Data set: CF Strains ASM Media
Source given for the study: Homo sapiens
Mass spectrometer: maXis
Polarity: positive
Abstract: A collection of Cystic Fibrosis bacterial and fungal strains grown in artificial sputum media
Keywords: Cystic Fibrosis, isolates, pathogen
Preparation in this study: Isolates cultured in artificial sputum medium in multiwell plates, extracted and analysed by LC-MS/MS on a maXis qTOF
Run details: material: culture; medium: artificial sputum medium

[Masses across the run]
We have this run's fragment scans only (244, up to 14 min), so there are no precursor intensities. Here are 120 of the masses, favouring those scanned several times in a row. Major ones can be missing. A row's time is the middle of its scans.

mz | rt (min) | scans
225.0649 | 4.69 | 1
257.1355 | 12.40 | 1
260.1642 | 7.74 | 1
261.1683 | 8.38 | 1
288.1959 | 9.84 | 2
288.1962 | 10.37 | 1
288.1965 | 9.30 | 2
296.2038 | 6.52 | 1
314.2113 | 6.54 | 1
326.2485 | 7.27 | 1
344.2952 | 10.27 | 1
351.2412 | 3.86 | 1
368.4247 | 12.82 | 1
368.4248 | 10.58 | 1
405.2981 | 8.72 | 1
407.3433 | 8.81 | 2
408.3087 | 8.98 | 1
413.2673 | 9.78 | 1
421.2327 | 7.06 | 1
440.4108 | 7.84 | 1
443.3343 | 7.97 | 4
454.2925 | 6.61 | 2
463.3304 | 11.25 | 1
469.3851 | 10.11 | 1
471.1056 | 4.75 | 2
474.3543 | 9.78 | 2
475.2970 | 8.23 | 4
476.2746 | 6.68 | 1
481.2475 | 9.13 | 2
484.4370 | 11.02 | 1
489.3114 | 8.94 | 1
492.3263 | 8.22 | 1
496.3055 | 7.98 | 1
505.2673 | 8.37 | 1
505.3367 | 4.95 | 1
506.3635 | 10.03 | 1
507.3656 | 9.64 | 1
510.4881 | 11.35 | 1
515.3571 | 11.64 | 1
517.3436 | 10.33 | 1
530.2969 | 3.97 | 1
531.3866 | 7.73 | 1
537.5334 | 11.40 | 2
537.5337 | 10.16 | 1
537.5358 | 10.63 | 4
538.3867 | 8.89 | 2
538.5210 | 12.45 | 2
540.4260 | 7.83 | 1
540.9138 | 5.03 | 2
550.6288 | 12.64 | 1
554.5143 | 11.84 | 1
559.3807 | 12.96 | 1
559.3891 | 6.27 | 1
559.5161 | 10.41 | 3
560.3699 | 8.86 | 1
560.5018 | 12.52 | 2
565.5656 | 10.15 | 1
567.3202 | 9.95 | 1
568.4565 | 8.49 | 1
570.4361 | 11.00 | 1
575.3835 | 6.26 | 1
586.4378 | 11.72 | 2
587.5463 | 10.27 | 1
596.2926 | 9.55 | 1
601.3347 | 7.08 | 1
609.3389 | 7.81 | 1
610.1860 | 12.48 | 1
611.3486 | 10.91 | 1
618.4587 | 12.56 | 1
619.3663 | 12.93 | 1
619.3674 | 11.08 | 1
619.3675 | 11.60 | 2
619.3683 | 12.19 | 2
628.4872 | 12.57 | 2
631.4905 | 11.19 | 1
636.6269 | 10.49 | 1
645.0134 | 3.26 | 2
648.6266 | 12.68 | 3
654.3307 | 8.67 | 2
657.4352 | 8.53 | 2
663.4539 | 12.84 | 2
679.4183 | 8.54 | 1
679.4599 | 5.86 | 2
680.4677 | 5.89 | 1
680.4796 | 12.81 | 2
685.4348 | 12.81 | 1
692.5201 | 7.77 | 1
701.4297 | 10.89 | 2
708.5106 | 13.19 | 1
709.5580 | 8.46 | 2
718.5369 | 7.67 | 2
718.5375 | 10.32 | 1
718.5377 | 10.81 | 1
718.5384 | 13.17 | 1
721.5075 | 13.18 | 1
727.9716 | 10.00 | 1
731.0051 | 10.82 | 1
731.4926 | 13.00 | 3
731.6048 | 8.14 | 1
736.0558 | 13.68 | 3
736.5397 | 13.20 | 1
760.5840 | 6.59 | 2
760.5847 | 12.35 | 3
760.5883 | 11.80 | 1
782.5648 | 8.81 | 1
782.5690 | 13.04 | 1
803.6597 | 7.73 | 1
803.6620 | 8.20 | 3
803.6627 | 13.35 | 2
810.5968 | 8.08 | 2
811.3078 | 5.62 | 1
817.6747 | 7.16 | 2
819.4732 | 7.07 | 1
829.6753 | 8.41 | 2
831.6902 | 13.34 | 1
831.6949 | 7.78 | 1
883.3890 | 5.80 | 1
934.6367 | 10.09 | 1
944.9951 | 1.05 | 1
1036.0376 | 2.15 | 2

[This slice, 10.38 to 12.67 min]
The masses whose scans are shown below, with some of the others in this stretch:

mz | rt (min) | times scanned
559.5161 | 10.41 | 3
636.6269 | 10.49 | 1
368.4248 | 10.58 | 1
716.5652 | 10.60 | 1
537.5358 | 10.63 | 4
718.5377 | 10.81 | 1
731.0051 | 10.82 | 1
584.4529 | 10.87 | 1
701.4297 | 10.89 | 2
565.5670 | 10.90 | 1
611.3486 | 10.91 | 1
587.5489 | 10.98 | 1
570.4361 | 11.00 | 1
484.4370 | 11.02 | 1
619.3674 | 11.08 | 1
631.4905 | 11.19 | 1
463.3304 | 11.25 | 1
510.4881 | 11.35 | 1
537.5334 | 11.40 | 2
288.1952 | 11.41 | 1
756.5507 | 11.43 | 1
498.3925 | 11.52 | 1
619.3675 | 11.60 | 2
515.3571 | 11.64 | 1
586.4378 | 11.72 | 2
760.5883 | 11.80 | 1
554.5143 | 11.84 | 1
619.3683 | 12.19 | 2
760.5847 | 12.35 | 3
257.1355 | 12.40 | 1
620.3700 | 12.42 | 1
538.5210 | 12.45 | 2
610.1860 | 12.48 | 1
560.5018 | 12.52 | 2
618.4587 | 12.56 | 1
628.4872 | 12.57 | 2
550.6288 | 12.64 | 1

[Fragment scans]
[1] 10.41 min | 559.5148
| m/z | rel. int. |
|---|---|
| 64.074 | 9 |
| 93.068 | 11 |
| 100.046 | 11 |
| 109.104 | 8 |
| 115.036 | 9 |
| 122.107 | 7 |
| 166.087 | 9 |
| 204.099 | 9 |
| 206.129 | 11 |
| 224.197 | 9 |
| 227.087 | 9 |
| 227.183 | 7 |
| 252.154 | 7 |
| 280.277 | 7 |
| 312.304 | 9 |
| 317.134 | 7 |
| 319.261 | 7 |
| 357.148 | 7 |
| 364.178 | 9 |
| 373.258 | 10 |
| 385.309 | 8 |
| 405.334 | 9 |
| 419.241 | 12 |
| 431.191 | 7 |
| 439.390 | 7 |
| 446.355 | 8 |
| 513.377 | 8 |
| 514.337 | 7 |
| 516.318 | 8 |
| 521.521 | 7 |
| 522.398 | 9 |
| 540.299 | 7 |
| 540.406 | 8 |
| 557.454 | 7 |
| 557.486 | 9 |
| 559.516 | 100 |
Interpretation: Best ion formula, uncertain: C34H68N2NaO2+. This ion alone may not settle the call.

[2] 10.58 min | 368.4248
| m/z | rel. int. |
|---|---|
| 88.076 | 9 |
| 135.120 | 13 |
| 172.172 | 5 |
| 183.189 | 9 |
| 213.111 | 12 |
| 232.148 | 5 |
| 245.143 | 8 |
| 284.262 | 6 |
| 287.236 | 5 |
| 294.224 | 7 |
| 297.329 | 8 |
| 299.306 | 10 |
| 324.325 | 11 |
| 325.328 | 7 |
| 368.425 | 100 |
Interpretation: Best ion formula, uncertain: C25H54N+. A better scan would help confirm this.

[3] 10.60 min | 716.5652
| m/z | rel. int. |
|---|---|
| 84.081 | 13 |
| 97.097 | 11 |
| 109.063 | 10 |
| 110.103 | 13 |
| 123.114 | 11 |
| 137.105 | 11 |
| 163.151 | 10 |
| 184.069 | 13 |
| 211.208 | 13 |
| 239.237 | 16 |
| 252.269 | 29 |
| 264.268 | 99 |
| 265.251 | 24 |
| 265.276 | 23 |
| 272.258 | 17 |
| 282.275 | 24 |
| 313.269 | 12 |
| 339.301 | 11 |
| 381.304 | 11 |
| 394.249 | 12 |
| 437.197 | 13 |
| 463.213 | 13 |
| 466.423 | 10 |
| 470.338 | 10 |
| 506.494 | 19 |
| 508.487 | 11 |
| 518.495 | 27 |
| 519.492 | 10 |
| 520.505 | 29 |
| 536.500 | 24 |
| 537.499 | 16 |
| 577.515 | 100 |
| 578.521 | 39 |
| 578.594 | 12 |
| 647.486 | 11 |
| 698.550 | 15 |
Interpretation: Ion C40H78NO9+, likely [M+H]+ of C40H77NO9; structure open. Estimated probability 0.97.
Peak assignments:
577.515 = C37H69O4+ loss of C3H9NO5
537.499 = C38H65O+
536.500 = C34H66NO3+ loss of C6H12O6
520.505 = C34H66NO2+ loss of C6H12O7
519.492 = C38H63+
518.495 = C34H64NO2+ loss of C6H14O7
506.494 = C33H64NO2+
466.423 = C29H56NO3+
272.258 = C16H34NO2+
265.251 = C18H33O+
264.268 = C18H34N+
252.269 = C17H34N+
239.237 = C16H31O+
84.081 = C5H10N+

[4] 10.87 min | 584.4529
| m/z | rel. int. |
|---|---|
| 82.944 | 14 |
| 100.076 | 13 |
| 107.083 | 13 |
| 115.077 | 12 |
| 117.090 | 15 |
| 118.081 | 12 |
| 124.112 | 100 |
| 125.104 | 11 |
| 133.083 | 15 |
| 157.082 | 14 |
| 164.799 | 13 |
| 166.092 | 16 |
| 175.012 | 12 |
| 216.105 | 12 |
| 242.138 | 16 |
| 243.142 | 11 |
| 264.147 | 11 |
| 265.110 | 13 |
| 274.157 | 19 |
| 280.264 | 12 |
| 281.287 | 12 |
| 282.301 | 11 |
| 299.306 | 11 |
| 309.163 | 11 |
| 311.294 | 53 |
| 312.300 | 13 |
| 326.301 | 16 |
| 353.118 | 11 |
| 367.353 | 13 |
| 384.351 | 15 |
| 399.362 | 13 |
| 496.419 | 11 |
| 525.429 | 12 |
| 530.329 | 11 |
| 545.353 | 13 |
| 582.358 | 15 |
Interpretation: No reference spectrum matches. Formula: undetermined. Fragments with one fitting formula: 124.112 C8H14N+, 115.077 C6H11O2+.

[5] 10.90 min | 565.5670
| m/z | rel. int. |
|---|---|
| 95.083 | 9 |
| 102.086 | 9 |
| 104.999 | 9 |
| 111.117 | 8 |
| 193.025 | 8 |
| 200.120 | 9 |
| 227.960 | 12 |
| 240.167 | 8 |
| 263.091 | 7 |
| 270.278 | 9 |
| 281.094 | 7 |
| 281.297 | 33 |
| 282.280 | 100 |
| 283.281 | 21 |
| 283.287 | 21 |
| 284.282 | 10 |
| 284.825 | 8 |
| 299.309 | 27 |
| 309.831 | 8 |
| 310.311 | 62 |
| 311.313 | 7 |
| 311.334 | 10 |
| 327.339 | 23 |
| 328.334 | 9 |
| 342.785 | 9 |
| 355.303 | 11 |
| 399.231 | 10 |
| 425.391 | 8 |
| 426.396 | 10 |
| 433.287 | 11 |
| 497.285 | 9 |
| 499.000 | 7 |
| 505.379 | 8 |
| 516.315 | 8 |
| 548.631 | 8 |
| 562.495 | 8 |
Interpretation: Best ion formula, uncertain: C36H73N2O2+. Estimated probability 0.60.
Chance of each structure for C36H72N2O2 [M+H]+:
N-[2-(hexadecanoylamino)ethyl]octadecanamide, CCCCCCCCCCCCCCCCCC(=O)NCCNC(=O)CCCCCCCCCCCCCCC (29%)
N-[4-(hexadecanoylamino)butyl]hexadecanamide, CCCCCCCCCCCCCCCC(=O)NCCCCNC(=O)CCCCCCCCCCCCCCC (7%)
none of these (64%)
Peak assignments:
327.339 = C20H43N2O+
310.311 = C20H40NO+
282.280 = C18H36NO+
281.297 = C18H37N2+
270.278 = C17H36NO+
111.117 = C8H15+

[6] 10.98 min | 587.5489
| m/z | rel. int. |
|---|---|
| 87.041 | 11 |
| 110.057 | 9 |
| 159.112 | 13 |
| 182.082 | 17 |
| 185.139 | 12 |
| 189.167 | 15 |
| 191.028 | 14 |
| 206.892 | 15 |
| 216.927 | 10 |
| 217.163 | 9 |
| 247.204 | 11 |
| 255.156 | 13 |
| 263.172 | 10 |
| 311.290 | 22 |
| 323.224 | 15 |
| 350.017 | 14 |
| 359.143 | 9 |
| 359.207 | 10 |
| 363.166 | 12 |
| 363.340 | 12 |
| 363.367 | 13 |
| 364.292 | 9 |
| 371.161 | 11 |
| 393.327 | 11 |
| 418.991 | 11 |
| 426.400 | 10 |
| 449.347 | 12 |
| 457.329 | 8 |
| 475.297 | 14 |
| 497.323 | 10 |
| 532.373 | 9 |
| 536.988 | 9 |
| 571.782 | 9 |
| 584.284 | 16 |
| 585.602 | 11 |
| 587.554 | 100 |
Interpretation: Best ion formula, uncertain: C36H72N2NaO2+. This ion alone may not settle the call. Some main peaks are unassigned, so the spectrum may be mixed.

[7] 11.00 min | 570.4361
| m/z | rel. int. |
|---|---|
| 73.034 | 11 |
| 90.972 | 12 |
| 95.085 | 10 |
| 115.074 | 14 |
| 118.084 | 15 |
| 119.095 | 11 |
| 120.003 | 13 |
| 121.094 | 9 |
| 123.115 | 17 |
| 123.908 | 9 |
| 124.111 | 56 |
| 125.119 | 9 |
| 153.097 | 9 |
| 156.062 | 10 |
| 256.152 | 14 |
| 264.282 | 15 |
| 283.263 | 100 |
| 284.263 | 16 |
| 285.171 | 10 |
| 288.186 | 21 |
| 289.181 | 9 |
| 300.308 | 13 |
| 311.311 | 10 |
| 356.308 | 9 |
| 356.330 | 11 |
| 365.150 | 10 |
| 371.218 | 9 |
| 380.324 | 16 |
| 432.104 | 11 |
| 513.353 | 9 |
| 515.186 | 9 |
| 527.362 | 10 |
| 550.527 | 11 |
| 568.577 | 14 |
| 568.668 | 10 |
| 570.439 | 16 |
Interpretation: Best ion formula, uncertain: C32H60NO7+. Estimated probability 0.60.
Peak assignments:
570.439 = precursor
289.181 = C18H25O3+
285.171 = C15H25O5+
283.263 = C18H35O2+
124.111 = C8H14N+
115.074 = C6H11O2+
95.085 = C7H11+

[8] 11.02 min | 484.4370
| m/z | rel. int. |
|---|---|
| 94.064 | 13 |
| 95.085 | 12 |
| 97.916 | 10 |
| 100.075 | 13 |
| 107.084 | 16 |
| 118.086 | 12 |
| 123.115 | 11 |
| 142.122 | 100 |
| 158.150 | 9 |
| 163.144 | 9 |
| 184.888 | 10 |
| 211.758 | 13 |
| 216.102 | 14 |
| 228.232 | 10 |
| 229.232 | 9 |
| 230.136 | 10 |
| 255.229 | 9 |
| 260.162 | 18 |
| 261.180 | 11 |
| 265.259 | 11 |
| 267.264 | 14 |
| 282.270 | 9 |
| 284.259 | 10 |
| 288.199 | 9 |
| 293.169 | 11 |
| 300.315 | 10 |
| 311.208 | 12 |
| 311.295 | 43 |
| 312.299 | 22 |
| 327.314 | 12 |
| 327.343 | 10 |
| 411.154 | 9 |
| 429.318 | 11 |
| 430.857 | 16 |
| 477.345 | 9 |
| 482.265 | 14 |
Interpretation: Best ion formula, uncertain: C29H58NO4+. Estimated probability 0.60.
Peak assignments:
311.295 = C20H39O2+ loss of C9H19NO2
284.259 = C17H34NO2+
228.232 = C14H30NO+
142.122 = C8H16NO+
118.086 = C5H12NO2+
100.075 = C5H10NO+
95.085 = C7H11+
94.064 = C6H8N+

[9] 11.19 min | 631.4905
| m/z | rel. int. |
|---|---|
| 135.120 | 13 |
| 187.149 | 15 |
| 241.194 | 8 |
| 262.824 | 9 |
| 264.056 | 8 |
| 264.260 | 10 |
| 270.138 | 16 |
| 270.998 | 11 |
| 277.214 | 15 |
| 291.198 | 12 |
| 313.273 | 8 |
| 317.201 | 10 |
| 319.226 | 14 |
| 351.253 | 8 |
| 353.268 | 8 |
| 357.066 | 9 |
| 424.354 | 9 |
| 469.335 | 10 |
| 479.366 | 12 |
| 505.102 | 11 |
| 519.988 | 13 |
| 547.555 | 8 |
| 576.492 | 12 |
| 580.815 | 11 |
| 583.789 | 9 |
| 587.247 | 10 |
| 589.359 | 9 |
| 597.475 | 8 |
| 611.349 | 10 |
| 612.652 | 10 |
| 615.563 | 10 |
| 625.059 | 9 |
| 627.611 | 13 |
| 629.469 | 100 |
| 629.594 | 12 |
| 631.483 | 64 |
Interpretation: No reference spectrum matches. Ranked ion formulas (unconfirmed): C34H67N2O8+, score 0.08.

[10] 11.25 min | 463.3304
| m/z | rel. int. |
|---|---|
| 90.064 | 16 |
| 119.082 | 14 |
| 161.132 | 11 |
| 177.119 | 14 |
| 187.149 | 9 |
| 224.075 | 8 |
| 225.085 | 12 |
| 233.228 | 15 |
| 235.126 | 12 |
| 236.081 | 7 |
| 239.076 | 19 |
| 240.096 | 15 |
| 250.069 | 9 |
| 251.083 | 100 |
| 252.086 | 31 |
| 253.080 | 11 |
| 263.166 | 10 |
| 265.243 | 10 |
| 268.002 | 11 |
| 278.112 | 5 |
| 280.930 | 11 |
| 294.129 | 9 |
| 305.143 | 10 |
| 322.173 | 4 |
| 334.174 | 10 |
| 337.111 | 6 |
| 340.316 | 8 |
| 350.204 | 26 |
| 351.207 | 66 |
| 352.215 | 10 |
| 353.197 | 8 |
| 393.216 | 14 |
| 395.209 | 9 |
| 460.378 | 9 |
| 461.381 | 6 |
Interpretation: Best ion formula, uncertain: C30H43N2O2+. Estimated probability 0.58.
Chance of each structure for C30H42N2O2 [M+H]+:
1,4-bis(2-ethylhexylamino)anthracene-9,10-dione, CCCCC(CC)CNc1ccc(NCC(CC)CCCC)c2c1C(=O)c1ccccc1C2=O (29%)
1,4-bis(octylamino)anthracene-9,10-dione, CCCCCCCCNc1ccc(NCCCCCCCC)c2c1C(=O)c1ccccc1C2=O (8%)
1-(2-ethylhexylamino)-4-(octylamino)anthracene-9,10-dione, CCCCCCCCNc1ccc(NCC(CC)CCCC)c2c1C(=O)c1ccccc1C2=O (4%)
none of these (59%)
Peak assignments:
351.207 = C22H27N2O2+ loss of C8H16
251.083 = C15H11N2O2+
233.228 = C17H29+
187.149 = C14H19+
161.132 = C12H17+
119.082 = C4H11N2O2+

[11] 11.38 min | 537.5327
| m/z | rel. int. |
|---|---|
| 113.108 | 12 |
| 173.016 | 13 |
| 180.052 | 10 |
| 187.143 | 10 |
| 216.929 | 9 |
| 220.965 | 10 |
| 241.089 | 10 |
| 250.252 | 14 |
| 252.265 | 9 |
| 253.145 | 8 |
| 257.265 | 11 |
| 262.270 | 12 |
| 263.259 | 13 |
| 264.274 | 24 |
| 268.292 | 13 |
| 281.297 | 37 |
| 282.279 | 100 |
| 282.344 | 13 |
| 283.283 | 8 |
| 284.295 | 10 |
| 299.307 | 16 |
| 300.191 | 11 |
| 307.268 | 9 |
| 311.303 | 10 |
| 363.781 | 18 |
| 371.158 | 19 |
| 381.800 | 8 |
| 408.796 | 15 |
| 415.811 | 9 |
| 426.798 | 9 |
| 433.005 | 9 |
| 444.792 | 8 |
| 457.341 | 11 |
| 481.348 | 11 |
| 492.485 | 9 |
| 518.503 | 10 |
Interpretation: Ion C34H69N2O2+, likely [M+H]+ of C34H68N2O2; structure open. A better scan would help confirm this. Estimated probability 0.70.
Chance of each structure for C34H68N2O2 [M+H]+:
N-[2-(hexadecanoylamino)ethyl]hexadecanamide, CCCCCCCCCCCCCCCC(=O)NCCNC(=O)CCCCCCCCCCCCCCC (24%)
none of these (76%)
Peak assignments:
299.307 = C18H39N2O+
284.295 = C18H38NO+
282.279 = C18H36NO+
281.297 = C18H37N2+
250.252 = C17H32N+
187.143 = C9H19N2O2+
113.108 = C6H13N2+

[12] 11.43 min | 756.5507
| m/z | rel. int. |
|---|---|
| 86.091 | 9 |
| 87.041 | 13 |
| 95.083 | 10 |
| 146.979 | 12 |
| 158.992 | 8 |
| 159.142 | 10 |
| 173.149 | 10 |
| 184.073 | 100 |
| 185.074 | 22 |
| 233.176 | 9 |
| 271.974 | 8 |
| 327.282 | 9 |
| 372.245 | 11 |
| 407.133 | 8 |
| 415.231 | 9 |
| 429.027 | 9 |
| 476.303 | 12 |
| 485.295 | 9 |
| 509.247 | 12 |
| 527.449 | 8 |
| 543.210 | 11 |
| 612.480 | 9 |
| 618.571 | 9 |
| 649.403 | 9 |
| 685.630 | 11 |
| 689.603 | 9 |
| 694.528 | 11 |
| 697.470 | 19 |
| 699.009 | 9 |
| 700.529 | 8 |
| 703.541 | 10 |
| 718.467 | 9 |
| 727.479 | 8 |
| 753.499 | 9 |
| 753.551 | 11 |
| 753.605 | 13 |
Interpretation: Ion C42H79NO8P+, likely [M+H]+ of C42H78NO8P; structure open.

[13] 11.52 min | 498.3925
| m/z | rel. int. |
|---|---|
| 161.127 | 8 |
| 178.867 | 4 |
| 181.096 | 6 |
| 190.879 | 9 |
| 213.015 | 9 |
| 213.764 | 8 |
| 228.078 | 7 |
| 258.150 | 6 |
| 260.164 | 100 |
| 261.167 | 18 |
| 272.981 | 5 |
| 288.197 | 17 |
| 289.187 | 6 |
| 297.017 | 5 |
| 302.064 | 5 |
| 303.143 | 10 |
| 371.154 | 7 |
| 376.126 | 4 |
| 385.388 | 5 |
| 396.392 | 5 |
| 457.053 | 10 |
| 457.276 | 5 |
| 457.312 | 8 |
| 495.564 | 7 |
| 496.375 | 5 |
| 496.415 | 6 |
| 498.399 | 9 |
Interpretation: Ion formula C32H52NO3+; adduct and structure open. A better scan would help confirm this. Estimated probability 0.90.
Peak assignments:
498.399 = precursor
288.197 = C18H26NO2+
260.164 = C16H22NO2+
258.150 = C16H20NO2+

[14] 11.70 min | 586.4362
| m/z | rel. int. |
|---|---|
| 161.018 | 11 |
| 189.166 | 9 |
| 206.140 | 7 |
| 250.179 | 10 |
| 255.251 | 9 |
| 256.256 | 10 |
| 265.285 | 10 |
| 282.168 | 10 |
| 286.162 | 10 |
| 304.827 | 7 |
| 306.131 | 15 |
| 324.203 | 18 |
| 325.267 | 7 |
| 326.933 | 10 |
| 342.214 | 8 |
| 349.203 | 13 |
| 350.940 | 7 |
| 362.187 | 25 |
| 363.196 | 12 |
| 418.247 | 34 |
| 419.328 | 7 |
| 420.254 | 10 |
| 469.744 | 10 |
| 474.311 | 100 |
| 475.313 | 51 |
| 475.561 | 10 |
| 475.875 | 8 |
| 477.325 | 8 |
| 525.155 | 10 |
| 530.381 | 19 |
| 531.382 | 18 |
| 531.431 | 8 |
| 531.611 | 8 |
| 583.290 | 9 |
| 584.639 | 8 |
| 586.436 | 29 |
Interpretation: Best ion formula, uncertain: C38H56N3O2+. A better scan would help confirm this. Estimated probability 0.88.
Peak assignments:
586.436 = precursor
531.431 = C36H55N2O+ loss of C2HNO
474.311 = C30H40N3O2+ loss of C8H16
419.328 = C30H43O+ loss of C8H13N3O
418.247 = C26H32N3O2+ loss of C12H24
362.187 = C22H24N3O2+
250.179 = C15H24NO2+

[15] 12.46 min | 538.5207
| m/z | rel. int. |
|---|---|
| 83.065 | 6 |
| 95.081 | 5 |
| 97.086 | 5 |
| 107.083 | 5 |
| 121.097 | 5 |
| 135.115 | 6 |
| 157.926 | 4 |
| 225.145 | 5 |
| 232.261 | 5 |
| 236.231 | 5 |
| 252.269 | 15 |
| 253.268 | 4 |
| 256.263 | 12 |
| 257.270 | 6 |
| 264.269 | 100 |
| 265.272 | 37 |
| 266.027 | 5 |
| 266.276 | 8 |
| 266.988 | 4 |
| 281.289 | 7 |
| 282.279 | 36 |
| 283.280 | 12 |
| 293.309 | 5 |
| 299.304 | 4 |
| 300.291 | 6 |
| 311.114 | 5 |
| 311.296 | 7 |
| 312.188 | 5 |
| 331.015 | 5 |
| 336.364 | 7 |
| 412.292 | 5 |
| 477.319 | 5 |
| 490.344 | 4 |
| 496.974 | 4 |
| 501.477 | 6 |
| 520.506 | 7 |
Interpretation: Level 3: Cer 18:1;O2/16:0 | C34H67NO3 | [M+H]+.
Peak assignments:
520.506 = C34H66NO2+ loss of H2O
336.364 = C23H46N+
311.296 = C20H39O2+
300.291 = C18H38NO2+
282.279 = C18H36NO+
264.269 = C18H34N+
256.263 = C16H34NO+
252.269 = C17H34N+

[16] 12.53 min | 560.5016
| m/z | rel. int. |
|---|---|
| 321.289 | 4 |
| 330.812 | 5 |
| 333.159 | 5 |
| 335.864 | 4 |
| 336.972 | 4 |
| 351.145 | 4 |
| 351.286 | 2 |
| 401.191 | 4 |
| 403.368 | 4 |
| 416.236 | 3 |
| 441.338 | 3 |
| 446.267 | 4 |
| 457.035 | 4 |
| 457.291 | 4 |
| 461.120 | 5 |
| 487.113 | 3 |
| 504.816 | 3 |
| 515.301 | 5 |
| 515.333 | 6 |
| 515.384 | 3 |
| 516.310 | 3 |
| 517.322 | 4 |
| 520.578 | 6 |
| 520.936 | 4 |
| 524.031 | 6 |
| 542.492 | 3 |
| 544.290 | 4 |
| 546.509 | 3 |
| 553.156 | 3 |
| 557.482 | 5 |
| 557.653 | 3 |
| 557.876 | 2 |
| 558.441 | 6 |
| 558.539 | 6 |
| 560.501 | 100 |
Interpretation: Elutes with scan 15, and the two masses fit one molecule, C34H67NO3, as [M+H]+ there and [M+Na]+ here. The ion is then C34H67NNaO3+.

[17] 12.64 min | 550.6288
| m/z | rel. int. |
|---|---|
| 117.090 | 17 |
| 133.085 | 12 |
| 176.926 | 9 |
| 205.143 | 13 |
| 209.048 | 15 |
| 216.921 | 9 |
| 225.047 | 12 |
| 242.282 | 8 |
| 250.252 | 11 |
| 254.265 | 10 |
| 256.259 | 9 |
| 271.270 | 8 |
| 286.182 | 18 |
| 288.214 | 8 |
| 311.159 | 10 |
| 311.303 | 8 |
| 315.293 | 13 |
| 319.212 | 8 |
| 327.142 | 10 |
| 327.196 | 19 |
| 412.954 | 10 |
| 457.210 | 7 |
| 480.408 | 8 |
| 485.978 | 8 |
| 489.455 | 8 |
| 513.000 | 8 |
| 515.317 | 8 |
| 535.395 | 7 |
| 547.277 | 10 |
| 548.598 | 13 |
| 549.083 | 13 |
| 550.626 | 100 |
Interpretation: Best ion formula, uncertain: C38H80N+.

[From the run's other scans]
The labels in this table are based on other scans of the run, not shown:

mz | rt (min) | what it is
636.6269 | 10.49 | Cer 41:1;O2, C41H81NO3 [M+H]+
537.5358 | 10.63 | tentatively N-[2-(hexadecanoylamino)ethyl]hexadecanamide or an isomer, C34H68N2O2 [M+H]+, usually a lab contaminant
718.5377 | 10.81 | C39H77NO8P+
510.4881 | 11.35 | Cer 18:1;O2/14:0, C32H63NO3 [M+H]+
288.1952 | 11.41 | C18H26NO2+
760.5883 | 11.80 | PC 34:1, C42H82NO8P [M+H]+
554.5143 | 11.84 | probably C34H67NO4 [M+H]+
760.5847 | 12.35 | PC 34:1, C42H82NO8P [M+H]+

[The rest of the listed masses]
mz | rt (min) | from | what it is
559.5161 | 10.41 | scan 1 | tentatively C34H68N2NaO2+
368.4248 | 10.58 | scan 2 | tentatively C25H54N+
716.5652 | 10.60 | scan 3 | probably C40H77NO9 [M+H]+
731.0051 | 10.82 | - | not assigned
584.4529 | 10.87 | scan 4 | not assigned
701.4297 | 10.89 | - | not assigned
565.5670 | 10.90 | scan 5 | tentatively C36H73N2O2+
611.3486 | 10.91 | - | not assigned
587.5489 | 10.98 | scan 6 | tentatively C36H72N2NaO2+ (the spectrum may be mixed)
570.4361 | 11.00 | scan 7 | tentatively C32H60NO7+
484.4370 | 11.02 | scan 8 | tentatively C29H58NO4+
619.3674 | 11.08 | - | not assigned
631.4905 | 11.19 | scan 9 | not assigned
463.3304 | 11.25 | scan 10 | tentatively C30H43N2O2+
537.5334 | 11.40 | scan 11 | probably C34H68N2O2 [M+H]+
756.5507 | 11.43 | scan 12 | probably C42H78NO8P [M+H]+
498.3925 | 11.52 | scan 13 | probably C32H52NO3+
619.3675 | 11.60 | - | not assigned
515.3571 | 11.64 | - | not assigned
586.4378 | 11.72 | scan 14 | tentatively C38H56N3O2+
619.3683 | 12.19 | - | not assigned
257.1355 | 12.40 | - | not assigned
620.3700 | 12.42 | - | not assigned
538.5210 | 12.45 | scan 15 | Cer 18:1;O2/16:0, C34H67NO3 [M+H]+
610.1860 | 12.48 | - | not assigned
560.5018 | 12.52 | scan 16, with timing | probably [M+Na]+ of the molecule that gives 538.5210 (Cer 18:1;O2/16:0)
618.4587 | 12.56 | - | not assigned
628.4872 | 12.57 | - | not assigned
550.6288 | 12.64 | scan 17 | tentatively C38H80N+

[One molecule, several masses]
- At 12.45 min, 2 masses probably come from one molecule, Cer 18:1;O2/16:0 (C34H67NO3): 538.5210 [M+H]+ and 560.5018 [M+Na]+.